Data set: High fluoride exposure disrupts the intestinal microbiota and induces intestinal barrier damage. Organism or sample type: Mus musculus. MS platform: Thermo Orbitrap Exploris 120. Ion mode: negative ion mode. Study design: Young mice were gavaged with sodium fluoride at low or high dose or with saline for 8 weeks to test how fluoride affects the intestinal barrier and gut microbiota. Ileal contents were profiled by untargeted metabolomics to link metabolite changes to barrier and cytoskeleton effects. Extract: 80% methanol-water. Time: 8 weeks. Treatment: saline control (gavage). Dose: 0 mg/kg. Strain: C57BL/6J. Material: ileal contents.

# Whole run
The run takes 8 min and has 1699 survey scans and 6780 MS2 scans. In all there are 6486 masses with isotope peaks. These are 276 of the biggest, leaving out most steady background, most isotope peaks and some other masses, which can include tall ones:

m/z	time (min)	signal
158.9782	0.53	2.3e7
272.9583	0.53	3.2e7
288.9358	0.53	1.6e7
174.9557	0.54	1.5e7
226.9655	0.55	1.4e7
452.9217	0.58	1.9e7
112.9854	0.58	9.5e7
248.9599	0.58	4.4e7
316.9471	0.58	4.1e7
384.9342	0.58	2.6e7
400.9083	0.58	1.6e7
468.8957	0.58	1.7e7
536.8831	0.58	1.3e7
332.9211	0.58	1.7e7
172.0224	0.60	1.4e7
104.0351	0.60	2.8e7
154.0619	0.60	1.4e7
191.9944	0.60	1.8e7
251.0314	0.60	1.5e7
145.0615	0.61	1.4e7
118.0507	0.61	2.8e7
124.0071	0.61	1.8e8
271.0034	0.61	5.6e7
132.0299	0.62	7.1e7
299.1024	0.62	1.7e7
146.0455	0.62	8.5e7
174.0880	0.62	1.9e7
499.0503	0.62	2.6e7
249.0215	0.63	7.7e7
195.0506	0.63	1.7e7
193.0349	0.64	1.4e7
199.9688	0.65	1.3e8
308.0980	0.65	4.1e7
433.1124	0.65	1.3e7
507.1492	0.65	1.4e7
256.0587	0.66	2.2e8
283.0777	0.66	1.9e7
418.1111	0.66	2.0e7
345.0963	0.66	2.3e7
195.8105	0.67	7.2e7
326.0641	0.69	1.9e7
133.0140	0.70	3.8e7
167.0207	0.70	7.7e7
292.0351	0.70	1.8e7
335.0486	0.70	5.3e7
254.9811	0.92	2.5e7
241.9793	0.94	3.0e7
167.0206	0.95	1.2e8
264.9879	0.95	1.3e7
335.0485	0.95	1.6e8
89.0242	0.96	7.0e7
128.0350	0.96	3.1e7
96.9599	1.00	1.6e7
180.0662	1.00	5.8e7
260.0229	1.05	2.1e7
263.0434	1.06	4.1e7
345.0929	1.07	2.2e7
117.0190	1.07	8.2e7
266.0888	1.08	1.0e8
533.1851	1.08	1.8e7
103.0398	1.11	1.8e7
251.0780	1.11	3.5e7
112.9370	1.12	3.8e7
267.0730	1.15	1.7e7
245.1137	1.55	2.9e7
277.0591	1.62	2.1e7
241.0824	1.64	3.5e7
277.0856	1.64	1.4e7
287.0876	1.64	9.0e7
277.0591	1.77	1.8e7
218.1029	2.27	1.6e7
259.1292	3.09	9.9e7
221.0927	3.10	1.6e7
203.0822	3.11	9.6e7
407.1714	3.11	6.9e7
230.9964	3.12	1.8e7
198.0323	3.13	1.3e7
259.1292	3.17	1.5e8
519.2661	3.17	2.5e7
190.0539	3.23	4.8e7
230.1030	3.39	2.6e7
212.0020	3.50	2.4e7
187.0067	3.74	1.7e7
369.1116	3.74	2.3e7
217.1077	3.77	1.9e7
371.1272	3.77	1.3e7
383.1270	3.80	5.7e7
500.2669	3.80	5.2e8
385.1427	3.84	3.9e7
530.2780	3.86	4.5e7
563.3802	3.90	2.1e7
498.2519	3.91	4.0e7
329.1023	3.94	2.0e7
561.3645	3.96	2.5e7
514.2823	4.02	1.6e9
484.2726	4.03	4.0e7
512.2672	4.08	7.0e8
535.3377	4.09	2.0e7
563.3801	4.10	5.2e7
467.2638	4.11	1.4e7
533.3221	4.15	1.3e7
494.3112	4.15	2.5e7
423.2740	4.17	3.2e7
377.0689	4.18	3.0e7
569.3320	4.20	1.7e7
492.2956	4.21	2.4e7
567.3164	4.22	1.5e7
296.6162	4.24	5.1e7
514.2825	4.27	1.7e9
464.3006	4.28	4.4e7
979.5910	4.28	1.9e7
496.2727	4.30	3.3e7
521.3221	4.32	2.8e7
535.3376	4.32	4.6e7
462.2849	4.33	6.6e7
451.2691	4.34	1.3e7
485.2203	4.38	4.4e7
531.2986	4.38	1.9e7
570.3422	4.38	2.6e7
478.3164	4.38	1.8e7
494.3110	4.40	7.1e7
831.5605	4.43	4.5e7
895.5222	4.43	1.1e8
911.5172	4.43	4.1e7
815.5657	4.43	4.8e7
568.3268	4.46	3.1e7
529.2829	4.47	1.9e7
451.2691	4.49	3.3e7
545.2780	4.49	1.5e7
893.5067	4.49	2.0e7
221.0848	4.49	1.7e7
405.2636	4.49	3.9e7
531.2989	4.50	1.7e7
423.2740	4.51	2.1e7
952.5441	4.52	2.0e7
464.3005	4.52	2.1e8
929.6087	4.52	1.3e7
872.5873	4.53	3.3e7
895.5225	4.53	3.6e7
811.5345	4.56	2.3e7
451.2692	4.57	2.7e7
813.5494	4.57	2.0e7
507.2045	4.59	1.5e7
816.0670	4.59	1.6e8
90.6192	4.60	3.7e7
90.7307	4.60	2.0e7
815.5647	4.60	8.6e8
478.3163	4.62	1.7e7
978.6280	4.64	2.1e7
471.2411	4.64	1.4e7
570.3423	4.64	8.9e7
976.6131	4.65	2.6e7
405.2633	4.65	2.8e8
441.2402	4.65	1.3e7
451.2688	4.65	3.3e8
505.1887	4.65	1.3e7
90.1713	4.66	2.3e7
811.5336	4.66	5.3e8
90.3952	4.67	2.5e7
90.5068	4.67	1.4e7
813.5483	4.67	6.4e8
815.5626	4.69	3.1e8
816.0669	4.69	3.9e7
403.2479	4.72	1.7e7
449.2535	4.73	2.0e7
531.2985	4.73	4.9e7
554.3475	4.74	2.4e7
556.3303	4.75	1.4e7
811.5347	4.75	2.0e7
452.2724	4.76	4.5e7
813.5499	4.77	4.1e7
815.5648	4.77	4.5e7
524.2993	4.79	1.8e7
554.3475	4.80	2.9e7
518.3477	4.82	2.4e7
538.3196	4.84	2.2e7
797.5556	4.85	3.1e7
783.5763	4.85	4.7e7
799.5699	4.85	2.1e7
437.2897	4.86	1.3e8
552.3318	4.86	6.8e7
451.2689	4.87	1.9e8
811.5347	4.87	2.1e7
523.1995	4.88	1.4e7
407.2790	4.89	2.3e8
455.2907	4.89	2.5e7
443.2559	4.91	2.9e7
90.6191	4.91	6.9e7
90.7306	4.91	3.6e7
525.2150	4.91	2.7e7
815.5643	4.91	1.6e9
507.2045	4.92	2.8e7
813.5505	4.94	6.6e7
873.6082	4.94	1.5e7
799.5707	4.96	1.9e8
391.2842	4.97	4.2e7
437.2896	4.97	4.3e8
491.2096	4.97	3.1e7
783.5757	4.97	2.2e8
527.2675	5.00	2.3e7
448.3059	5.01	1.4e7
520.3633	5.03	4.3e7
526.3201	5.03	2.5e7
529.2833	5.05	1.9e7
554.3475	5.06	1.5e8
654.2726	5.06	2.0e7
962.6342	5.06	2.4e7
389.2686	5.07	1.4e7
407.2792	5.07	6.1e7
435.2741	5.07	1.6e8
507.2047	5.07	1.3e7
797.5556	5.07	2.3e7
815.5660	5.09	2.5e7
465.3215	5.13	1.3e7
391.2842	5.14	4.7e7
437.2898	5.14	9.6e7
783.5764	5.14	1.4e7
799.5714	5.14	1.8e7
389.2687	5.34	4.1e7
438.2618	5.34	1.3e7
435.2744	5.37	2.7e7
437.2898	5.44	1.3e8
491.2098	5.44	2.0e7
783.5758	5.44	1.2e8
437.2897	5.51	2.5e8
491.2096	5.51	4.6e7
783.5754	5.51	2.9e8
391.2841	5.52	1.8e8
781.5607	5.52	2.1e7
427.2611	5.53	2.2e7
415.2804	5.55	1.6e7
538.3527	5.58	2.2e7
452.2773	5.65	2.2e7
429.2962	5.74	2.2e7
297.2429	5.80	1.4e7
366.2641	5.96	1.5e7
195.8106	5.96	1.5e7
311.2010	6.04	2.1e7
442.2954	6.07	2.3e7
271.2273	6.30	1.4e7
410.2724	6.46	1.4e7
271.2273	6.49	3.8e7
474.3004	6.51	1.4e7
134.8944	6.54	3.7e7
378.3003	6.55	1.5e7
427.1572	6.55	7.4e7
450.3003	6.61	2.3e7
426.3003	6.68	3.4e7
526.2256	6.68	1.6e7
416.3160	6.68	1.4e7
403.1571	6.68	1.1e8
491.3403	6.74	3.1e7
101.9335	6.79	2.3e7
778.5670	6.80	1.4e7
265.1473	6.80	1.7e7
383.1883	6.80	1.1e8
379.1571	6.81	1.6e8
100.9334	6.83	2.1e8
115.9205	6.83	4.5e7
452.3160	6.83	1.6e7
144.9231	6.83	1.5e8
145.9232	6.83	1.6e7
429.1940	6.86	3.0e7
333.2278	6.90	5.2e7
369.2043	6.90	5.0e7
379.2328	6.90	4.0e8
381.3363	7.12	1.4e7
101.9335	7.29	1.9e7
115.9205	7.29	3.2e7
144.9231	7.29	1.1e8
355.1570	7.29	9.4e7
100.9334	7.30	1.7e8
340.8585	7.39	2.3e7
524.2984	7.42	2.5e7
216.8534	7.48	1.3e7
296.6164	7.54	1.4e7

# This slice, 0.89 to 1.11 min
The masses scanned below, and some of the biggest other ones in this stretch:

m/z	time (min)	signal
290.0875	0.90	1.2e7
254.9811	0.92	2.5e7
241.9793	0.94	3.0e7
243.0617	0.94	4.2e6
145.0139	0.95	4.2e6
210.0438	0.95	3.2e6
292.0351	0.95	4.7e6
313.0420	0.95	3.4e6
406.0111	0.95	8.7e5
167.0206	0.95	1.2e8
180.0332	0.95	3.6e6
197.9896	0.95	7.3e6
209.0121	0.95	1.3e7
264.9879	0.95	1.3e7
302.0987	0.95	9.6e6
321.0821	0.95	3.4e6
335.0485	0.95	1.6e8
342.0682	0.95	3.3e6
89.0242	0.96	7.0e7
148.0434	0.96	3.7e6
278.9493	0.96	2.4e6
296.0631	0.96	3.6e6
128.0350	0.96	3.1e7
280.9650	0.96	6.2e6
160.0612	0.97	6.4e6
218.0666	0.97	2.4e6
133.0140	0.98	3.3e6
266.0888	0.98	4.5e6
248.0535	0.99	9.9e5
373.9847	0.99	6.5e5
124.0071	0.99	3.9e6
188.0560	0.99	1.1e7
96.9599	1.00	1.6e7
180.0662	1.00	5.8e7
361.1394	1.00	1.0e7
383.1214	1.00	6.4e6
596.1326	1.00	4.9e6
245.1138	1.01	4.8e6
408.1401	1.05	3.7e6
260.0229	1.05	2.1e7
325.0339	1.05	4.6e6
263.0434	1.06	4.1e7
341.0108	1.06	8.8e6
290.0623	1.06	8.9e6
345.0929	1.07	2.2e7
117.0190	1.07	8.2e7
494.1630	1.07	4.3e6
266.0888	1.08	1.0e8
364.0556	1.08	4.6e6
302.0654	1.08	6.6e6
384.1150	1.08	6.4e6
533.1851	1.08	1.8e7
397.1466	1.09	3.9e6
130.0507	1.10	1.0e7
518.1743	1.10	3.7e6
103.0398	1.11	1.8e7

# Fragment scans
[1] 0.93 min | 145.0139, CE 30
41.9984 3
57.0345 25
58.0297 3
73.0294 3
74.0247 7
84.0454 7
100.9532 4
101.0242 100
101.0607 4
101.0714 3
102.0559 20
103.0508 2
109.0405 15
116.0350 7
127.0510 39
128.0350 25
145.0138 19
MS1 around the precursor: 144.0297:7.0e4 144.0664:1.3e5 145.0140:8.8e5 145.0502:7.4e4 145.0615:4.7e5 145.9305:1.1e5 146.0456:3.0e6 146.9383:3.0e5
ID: The ion is C5H5O5-. Estimated probability 1.00.
Peak assignments:
  57.0345 C3H5O-
  101.0242 C4H5O3-
  145.0138 C5H5O5- precursor

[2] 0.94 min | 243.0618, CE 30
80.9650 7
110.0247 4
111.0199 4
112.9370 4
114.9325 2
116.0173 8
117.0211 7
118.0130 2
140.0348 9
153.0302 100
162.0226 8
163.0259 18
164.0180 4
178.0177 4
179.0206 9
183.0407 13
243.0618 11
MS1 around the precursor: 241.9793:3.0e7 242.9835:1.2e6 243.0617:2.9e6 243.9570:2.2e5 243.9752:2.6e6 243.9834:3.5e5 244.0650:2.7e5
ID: The ion is C9H11N2O6-. Estimated probability 1.00. Class: Nucleoside and nucleotide analogues.
Peak assignments:
  140.0348 C6H6NO3-
  153.0302 C6H5N2O3-
  183.0407 C7H7N2O4-
  243.0618 C9H11N2O6- precursor

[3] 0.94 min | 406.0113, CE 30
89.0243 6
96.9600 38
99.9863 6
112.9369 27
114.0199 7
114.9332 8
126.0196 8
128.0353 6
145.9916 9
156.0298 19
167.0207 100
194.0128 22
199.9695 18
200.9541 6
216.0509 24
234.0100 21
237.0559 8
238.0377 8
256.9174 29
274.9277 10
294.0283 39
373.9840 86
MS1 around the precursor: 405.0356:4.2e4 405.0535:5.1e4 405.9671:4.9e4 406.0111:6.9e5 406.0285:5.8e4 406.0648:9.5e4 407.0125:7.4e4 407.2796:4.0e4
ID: Formula candidates: C10H16NO12S2-, score 0.55. If C10H16NO12S2-: peaks explained: 373.9840 C9H12NO11S2-, 294.0283 C9H12NO8S-, 238.0377 C7H12NO6S-, 199.9695 C3H6NO5S2-, 194.0128 C5H8NO5S-, 167.0207 C5H11O2S2-, 156.0298 C6H6NO4-, 145.9916 C4H4NO3S-, 128.0353 C5H6NO3-, 126.0196 C5H4NO3-, 114.0199 C4H4NO3-, 112.9369 HO3S2-, 99.9863 C3H2NOS-, 96.9600 HO4S-, 89.0243 C3H5O3-. Losses from the precursor: CH4O to 373.9840.

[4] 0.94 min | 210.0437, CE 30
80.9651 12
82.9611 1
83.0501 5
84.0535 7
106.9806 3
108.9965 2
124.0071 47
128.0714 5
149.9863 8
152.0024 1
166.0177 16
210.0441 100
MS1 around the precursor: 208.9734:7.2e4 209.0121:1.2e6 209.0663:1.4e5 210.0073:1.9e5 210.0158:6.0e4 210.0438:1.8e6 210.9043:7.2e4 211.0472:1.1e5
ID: The ion is C6H12NO5S-. Estimated probability 1.00.
Peak assignments:
  80.9651 HO3S-
  83.0501 C5H7O-
  106.9806 C2H3O3S-
  124.0071 C2H6NO3S-
  128.0714 C6H10NO2-
  149.9863 C3H4NO4S-
  166.0177 C4H8NO4S-
  210.0441 C6H12NO5S- precursor

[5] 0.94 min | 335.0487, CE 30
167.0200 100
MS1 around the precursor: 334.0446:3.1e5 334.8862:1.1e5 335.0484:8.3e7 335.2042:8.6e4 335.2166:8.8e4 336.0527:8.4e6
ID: Tentative composition C10H7N8O6-. This ion alone may not settle the call. Estimated probability 0.88.
Peak assignments:
  167.0200 C5H3N4O3-

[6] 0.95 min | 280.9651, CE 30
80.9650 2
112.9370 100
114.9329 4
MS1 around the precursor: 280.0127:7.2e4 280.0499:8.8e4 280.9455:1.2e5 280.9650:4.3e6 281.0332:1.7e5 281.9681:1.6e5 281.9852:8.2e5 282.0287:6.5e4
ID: Reads as inorganic or metal-containing ion. Estimated probability 0.80.

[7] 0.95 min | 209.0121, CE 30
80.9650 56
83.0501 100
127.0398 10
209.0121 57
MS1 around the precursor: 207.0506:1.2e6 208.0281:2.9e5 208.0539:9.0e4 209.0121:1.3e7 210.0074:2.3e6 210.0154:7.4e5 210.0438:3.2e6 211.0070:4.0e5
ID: Ion C6H9O6S-, likely [M-H]- of C6H10O6S; structure open. Estimated probability 0.98.
Peak assignments:
  80.9650 HO3S-
  83.0501 C5H7O-
  127.0398 C6H7O3-
  209.0121 C6H9O6S- precursor

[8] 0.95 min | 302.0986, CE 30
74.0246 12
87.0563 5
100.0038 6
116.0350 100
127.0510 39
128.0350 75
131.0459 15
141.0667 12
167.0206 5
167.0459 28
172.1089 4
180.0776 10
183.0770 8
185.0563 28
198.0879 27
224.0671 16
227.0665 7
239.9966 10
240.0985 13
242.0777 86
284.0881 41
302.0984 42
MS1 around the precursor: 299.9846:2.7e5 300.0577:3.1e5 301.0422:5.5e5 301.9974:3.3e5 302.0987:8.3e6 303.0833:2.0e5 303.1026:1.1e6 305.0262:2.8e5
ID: The ion is C11H16N3O7-. Estimated probability 0.99.
Peak assignments:
  74.0246 C2H4NO2-
  87.0563 C3H7N2O-
  100.0038 C3H2NO3-
  116.0350 C4H6NO3-
  127.0510 C5H7N2O2-
  128.0350 C5H6NO3-
  131.0459 C4H7N2O3-
  141.0667 C6H9N2O2-
  167.0459 C7H7N2O3-
  180.0776 C8H10N3O2-
  183.0770 C8H11N2O3-
  185.0563 C7H9N2O4-
  198.0879 C8H12N3O3-
  224.0671 C9H10N3O4-
  227.0665 C9H11N2O5-
  240.0985 C10H14N3O4-
  242.0777 C9H12N3O5-
  284.0881 C11H14N3O6-
  302.0984 C11H16N3O7- precursor

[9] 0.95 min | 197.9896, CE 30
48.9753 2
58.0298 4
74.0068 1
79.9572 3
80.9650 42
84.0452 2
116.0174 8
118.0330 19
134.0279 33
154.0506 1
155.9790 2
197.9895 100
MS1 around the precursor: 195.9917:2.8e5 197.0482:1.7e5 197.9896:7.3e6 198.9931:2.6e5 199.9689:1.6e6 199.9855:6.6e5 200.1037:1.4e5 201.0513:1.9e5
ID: The ion is C4H8NO4S2-. Estimated probability 1.00. Class: Carboxylic acids and derivatives.
Peak assignments:
  48.9753 HOS-
  58.0298 C2H4NO-
  80.9650 HO3S-
  84.0452 C4H6NO-
  116.0174 C4H6NOS-
  118.0330 C4H8NOS-
  134.0279 C4H8NO2S-
  155.9790 C2H6NO3S2-
  197.9895 C4H8NO4S2- precursor

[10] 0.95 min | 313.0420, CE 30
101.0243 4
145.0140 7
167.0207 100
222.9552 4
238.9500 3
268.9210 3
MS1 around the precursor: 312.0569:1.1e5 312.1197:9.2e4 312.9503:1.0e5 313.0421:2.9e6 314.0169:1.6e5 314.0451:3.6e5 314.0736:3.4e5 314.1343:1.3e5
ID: Tentative composition C10H9N4O8-. Estimated probability 0.73.
Peak assignments:
  101.0243 C4H5O3-
  145.0140 C5H5O5-
  167.0207 C5H3N4O3-

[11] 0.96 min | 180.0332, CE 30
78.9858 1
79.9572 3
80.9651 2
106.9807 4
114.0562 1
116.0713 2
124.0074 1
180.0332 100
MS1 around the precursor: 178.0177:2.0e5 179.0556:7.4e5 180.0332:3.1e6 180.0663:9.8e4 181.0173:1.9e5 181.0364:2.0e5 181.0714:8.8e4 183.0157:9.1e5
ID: Reads as inorganic or metal-containing ion. Estimated probability 0.80.

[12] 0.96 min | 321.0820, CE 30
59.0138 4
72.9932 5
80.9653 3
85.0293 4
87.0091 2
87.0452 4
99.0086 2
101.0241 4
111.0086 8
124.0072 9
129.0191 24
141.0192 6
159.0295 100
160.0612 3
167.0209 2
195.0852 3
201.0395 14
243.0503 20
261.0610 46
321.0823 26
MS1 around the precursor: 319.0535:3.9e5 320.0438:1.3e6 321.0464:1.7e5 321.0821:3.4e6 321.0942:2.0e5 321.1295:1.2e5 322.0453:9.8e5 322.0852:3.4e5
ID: The ion is C12H17O10-. Estimated probability 0.99.
Peak assignments:
  59.0138 C2H3O2-
  72.9932 C2HO3-
  87.0452 C4H7O2-
  101.0241 C4H5O3-
  111.0086 C5H3O3-
  129.0191 C5H5O4-
  141.0192 C6H5O4-
  159.0295 C6H7O5-
  201.0395 C8H9O6-
  243.0503 C10H11O7-
  261.0610 C10H13O8-
  321.0823 C12H17O10- precursor

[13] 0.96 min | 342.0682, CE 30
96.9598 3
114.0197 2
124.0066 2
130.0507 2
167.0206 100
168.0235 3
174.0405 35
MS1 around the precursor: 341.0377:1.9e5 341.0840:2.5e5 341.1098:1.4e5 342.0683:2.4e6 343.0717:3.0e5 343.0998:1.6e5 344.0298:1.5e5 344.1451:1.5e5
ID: Formula only (level 4): ion C11H12N5O8-; adduct uncertain.
Peak assignments:
  167.0206 C5H3N4O3-
  174.0405 C6H8NO5-

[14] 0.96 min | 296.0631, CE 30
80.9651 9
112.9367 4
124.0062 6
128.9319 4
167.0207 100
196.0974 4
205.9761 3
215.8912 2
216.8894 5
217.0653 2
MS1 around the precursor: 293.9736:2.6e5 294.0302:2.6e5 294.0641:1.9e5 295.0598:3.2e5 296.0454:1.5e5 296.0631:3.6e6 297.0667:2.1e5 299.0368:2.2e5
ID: The ion is C9H15N2O7S-. What was isolated is the M+1 isotope of that ion.

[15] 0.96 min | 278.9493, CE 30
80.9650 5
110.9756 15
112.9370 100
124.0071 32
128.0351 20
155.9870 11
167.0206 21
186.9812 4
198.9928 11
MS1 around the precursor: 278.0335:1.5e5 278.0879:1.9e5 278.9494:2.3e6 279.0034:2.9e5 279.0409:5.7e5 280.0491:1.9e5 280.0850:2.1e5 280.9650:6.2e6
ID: Losses from the precursor: SO3 to 198.9928.

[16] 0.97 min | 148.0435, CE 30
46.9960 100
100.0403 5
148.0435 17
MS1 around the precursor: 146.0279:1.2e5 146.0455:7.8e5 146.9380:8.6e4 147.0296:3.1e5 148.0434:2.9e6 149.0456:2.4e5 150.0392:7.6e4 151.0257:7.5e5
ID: C5H11NO2S, seen as [M-H]-; assigned to Methionine, CSCCC(N)C(=O)O. Estimated probability 0.90. Class: Carboxylic acids and derivatives.
Peak assignments:
  46.9960 CH3S-
  100.0403 C4H6NO2-
  148.0435 C5H10NO2S- precursor
Ranked candidates for C5H11NO2S [M-H]-:
  Methionine, CSCCC(N)C(=O)O 90%
  something else 10%

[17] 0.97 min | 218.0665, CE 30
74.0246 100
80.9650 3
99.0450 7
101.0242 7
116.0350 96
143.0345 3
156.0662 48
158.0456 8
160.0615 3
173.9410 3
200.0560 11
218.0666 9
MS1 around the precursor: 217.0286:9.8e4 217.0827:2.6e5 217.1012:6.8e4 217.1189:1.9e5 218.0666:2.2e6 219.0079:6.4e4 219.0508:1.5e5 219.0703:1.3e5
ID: Ion C8H12NO6-, likely [M-H]- of C8H13NO6; structure open. Estimated probability 1.00. Class: Carboxylic acids and derivatives.
Peak assignments:
  74.0246 C2H4NO2-
  99.0450 C5H7O2-
  101.0242 C4H5O3-
  116.0350 C4H6NO3-
  156.0662 C7H10NO3-
  158.0456 C6H8NO4-
  200.0560 C8H10NO5-
  218.0666 C8H12NO6- precursor
Ranked candidates for C8H13NO6 [M-H]-:
  CC(O)(CC(=O)O)CC(=O)NCC(=O)O 28%
  something else 72%

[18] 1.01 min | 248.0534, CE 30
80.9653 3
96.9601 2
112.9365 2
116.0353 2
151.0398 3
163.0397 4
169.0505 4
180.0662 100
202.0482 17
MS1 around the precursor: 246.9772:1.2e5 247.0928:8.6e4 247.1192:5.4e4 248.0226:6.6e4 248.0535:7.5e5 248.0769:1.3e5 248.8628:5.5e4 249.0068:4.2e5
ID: The ion is C10H11NNaO5-. Estimated probability 0.97. Class: Carboxylic acids and derivatives. This ion alone may not settle the call.
Peak assignments:
  180.0662 C9H10NO3-
  202.0482 C9H9NNaO3-

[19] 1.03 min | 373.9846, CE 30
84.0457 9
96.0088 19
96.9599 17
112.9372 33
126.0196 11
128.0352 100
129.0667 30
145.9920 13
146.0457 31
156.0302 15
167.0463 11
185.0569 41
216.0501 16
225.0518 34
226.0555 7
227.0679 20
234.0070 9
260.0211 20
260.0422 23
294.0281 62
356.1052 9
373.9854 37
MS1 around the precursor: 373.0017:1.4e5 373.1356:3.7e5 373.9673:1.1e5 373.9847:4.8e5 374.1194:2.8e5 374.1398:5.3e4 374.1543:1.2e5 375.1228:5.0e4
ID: Formula candidates: C11H9N3O8PS-, score 0.09. Losses from the precursor: SO3 to 294.0281. The spectrum may be mixed.

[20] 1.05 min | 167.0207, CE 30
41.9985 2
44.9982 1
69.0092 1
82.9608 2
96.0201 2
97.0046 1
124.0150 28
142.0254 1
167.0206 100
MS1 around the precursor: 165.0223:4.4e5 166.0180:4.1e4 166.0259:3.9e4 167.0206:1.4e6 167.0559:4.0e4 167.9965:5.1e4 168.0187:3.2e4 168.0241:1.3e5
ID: Appears at about the same time as scan 5, which has this ion among its fragments, so it may be a piece broken off in the ion source. Without that clue: Uric acid, C5H4N4O3, [M-H]-, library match (level 2). SMILES [nH]1c(=O)[nH]c2[nH]c(=O)[nH]c(=O)c12. Compound class: Organoheterocyclic compounds > Imidazopyrimidines.
Peak assignments:
  69.0092 C2HN2O-
  96.0201 C3H2N3O-
  97.0046 C3HN2O2-
  124.0150 C4H2N3O2-
  167.0206 C5H3N4O3- precursor

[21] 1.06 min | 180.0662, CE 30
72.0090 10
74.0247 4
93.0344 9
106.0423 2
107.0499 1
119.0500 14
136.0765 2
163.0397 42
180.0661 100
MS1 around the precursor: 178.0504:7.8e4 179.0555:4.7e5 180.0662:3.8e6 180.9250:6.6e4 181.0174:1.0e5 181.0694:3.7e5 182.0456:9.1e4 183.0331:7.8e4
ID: Level 2: Tyrosine | C9H11NO3 | [M-H]- | NC(Cc1ccc(O)cc1)C(=O)O. Compound class: Organic acids and derivatives / Carboxylic acids and derivatives.
Peak assignments:
  72.0090 C2H2NO2-
  74.0247 C2H4NO2- glycinate
  93.0344 C6H5O-
  107.0499 C7H7O-
  119.0500 C8H7O-
  136.0765 C8H10NO-
  163.0397 C9H7O3-
  180.0661 C9H10NO3- precursor

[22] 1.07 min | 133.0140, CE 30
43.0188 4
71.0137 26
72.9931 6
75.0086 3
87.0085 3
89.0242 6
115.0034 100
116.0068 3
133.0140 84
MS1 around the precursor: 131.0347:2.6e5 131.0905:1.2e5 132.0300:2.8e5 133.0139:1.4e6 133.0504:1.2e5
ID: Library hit: Malic acid; C4H6O5; [M-H]-; O=C(O)CC(O)C(=O)O. (Organic acids and derivatives > Hydroxy acids and derivatives).
Peak assignments:
  43.0188 C2H3O-
  71.0137 C3H3O2-
  72.9931 C2HO3-
  87.0085 C3H3O3-
  89.0242 C3H5O3-
  115.0034 C4H3O4-
  133.0140 C4H5O5- precursor

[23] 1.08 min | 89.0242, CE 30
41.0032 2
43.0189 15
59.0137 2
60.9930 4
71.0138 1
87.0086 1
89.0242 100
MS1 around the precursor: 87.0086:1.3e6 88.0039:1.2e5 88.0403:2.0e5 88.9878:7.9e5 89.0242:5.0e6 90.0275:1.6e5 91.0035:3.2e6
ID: The ion is C3H5O3-. Possibly formed in the source. Estimated probability 1.00.
Peak assignments:
  41.0032 C2HO-
  43.0189 C2H3O-
  59.0137 C2H3O2-
  60.9930 CHO3-
  71.0138 C3H3O2-
  89.0242 C3H5O3- precursor

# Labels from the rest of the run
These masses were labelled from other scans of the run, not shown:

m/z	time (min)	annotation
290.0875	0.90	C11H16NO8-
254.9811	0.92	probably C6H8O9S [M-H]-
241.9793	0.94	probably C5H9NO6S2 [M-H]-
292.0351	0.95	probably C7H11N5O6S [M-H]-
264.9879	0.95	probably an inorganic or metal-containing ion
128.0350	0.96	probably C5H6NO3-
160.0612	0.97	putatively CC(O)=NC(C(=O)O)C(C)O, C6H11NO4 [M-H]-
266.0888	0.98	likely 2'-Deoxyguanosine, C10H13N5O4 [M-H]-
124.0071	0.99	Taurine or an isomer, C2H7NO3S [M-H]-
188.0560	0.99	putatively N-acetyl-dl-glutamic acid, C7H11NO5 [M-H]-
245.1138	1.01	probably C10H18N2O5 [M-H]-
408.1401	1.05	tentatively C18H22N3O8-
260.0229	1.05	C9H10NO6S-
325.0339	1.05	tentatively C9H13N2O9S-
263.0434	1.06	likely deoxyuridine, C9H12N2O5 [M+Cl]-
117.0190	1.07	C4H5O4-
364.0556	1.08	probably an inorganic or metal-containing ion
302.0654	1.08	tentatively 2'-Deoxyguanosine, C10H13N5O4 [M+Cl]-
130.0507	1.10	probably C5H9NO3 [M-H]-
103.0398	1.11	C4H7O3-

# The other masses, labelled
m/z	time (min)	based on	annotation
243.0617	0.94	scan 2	C9H11N2O6-
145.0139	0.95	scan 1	C5H5O5-
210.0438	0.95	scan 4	C6H12NO5S-
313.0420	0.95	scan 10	tentatively C10H9N4O8-
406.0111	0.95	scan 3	not assigned
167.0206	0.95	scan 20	putatively Uric acid, C5H4N4O3 [M-H]-
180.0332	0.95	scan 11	probably an inorganic or metal-containing ion
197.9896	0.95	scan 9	C4H8NO4S2-
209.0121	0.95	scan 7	probably C6H10O6S [M-H]-
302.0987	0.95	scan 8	C11H16N3O7-
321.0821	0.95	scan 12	C12H17O10-
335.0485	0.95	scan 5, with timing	probably [2M-H]- of the molecule that gives 167.0206 (putatively Uric acid)
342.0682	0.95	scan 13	C11H12N5O8-
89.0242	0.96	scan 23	C3H5O3-
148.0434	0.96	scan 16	Methionine, C5H11NO2S [M-H]-
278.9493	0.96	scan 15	not assigned
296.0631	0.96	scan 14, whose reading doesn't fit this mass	not assigned
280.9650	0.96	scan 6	probably an inorganic or metal-containing ion
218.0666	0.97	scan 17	probably C8H13NO6 [M-H]-
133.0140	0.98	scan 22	putatively Malic acid, C4H6O5 [M-H]-
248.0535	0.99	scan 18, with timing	probably [M-H+HCOONa]- of the molecule that gives 180.0662 (putatively Tyrosine)
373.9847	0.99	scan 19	not assigned
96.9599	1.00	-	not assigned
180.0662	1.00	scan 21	putatively Tyrosine, C9H11NO3 [M-H]-
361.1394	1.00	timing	probably [2M-H]- of the molecule that gives 180.0662 (putatively Tyrosine)
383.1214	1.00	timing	probably [2M+Na-2H]- of the molecule that gives 180.0662 (putatively Tyrosine)
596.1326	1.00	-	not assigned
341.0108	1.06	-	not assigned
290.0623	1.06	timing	probably [M+NO3]- of the molecule that gives 263.0434 (likely deoxyuridine)
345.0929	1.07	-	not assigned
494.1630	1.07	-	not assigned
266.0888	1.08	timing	probably [M-H]- of the molecule that gives 302.0654 (tentatively 2'-Deoxyguanosine)
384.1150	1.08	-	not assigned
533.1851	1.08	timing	probably [2M-H]- of the molecule that gives 302.0654 (tentatively 2'-Deoxyguanosine)
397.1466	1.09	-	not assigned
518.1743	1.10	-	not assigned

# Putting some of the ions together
- At 0.95 min, 2 masses probably come from one molecule, putatively Uric acid (C5H4N4O3): 167.0206 [M-H]- and 335.0485 [2M-H]-.
- At 1.00 min, 4 masses probably come from one molecule, putatively Tyrosine (C9H11NO3): 180.0662 [M-H]-, 248.0535 [M-H+HCOONa]-, 361.1394 [2M-H]- and 383.1214 [2M+Na-2H]-.
- At 1.06 min, 2 masses probably come from one molecule, likely deoxyuridine (C9H12N2O5): 263.0434 [M+Cl]- and 290.0623 [M+NO3]-.
- At 1.08 min, 3 masses probably come from one molecule, tentatively 2'-Deoxyguanosine (C10H13N5O4): 302.0654 [M+Cl]-, 266.0888 [M-H]- and 533.1851 [2M-H]-.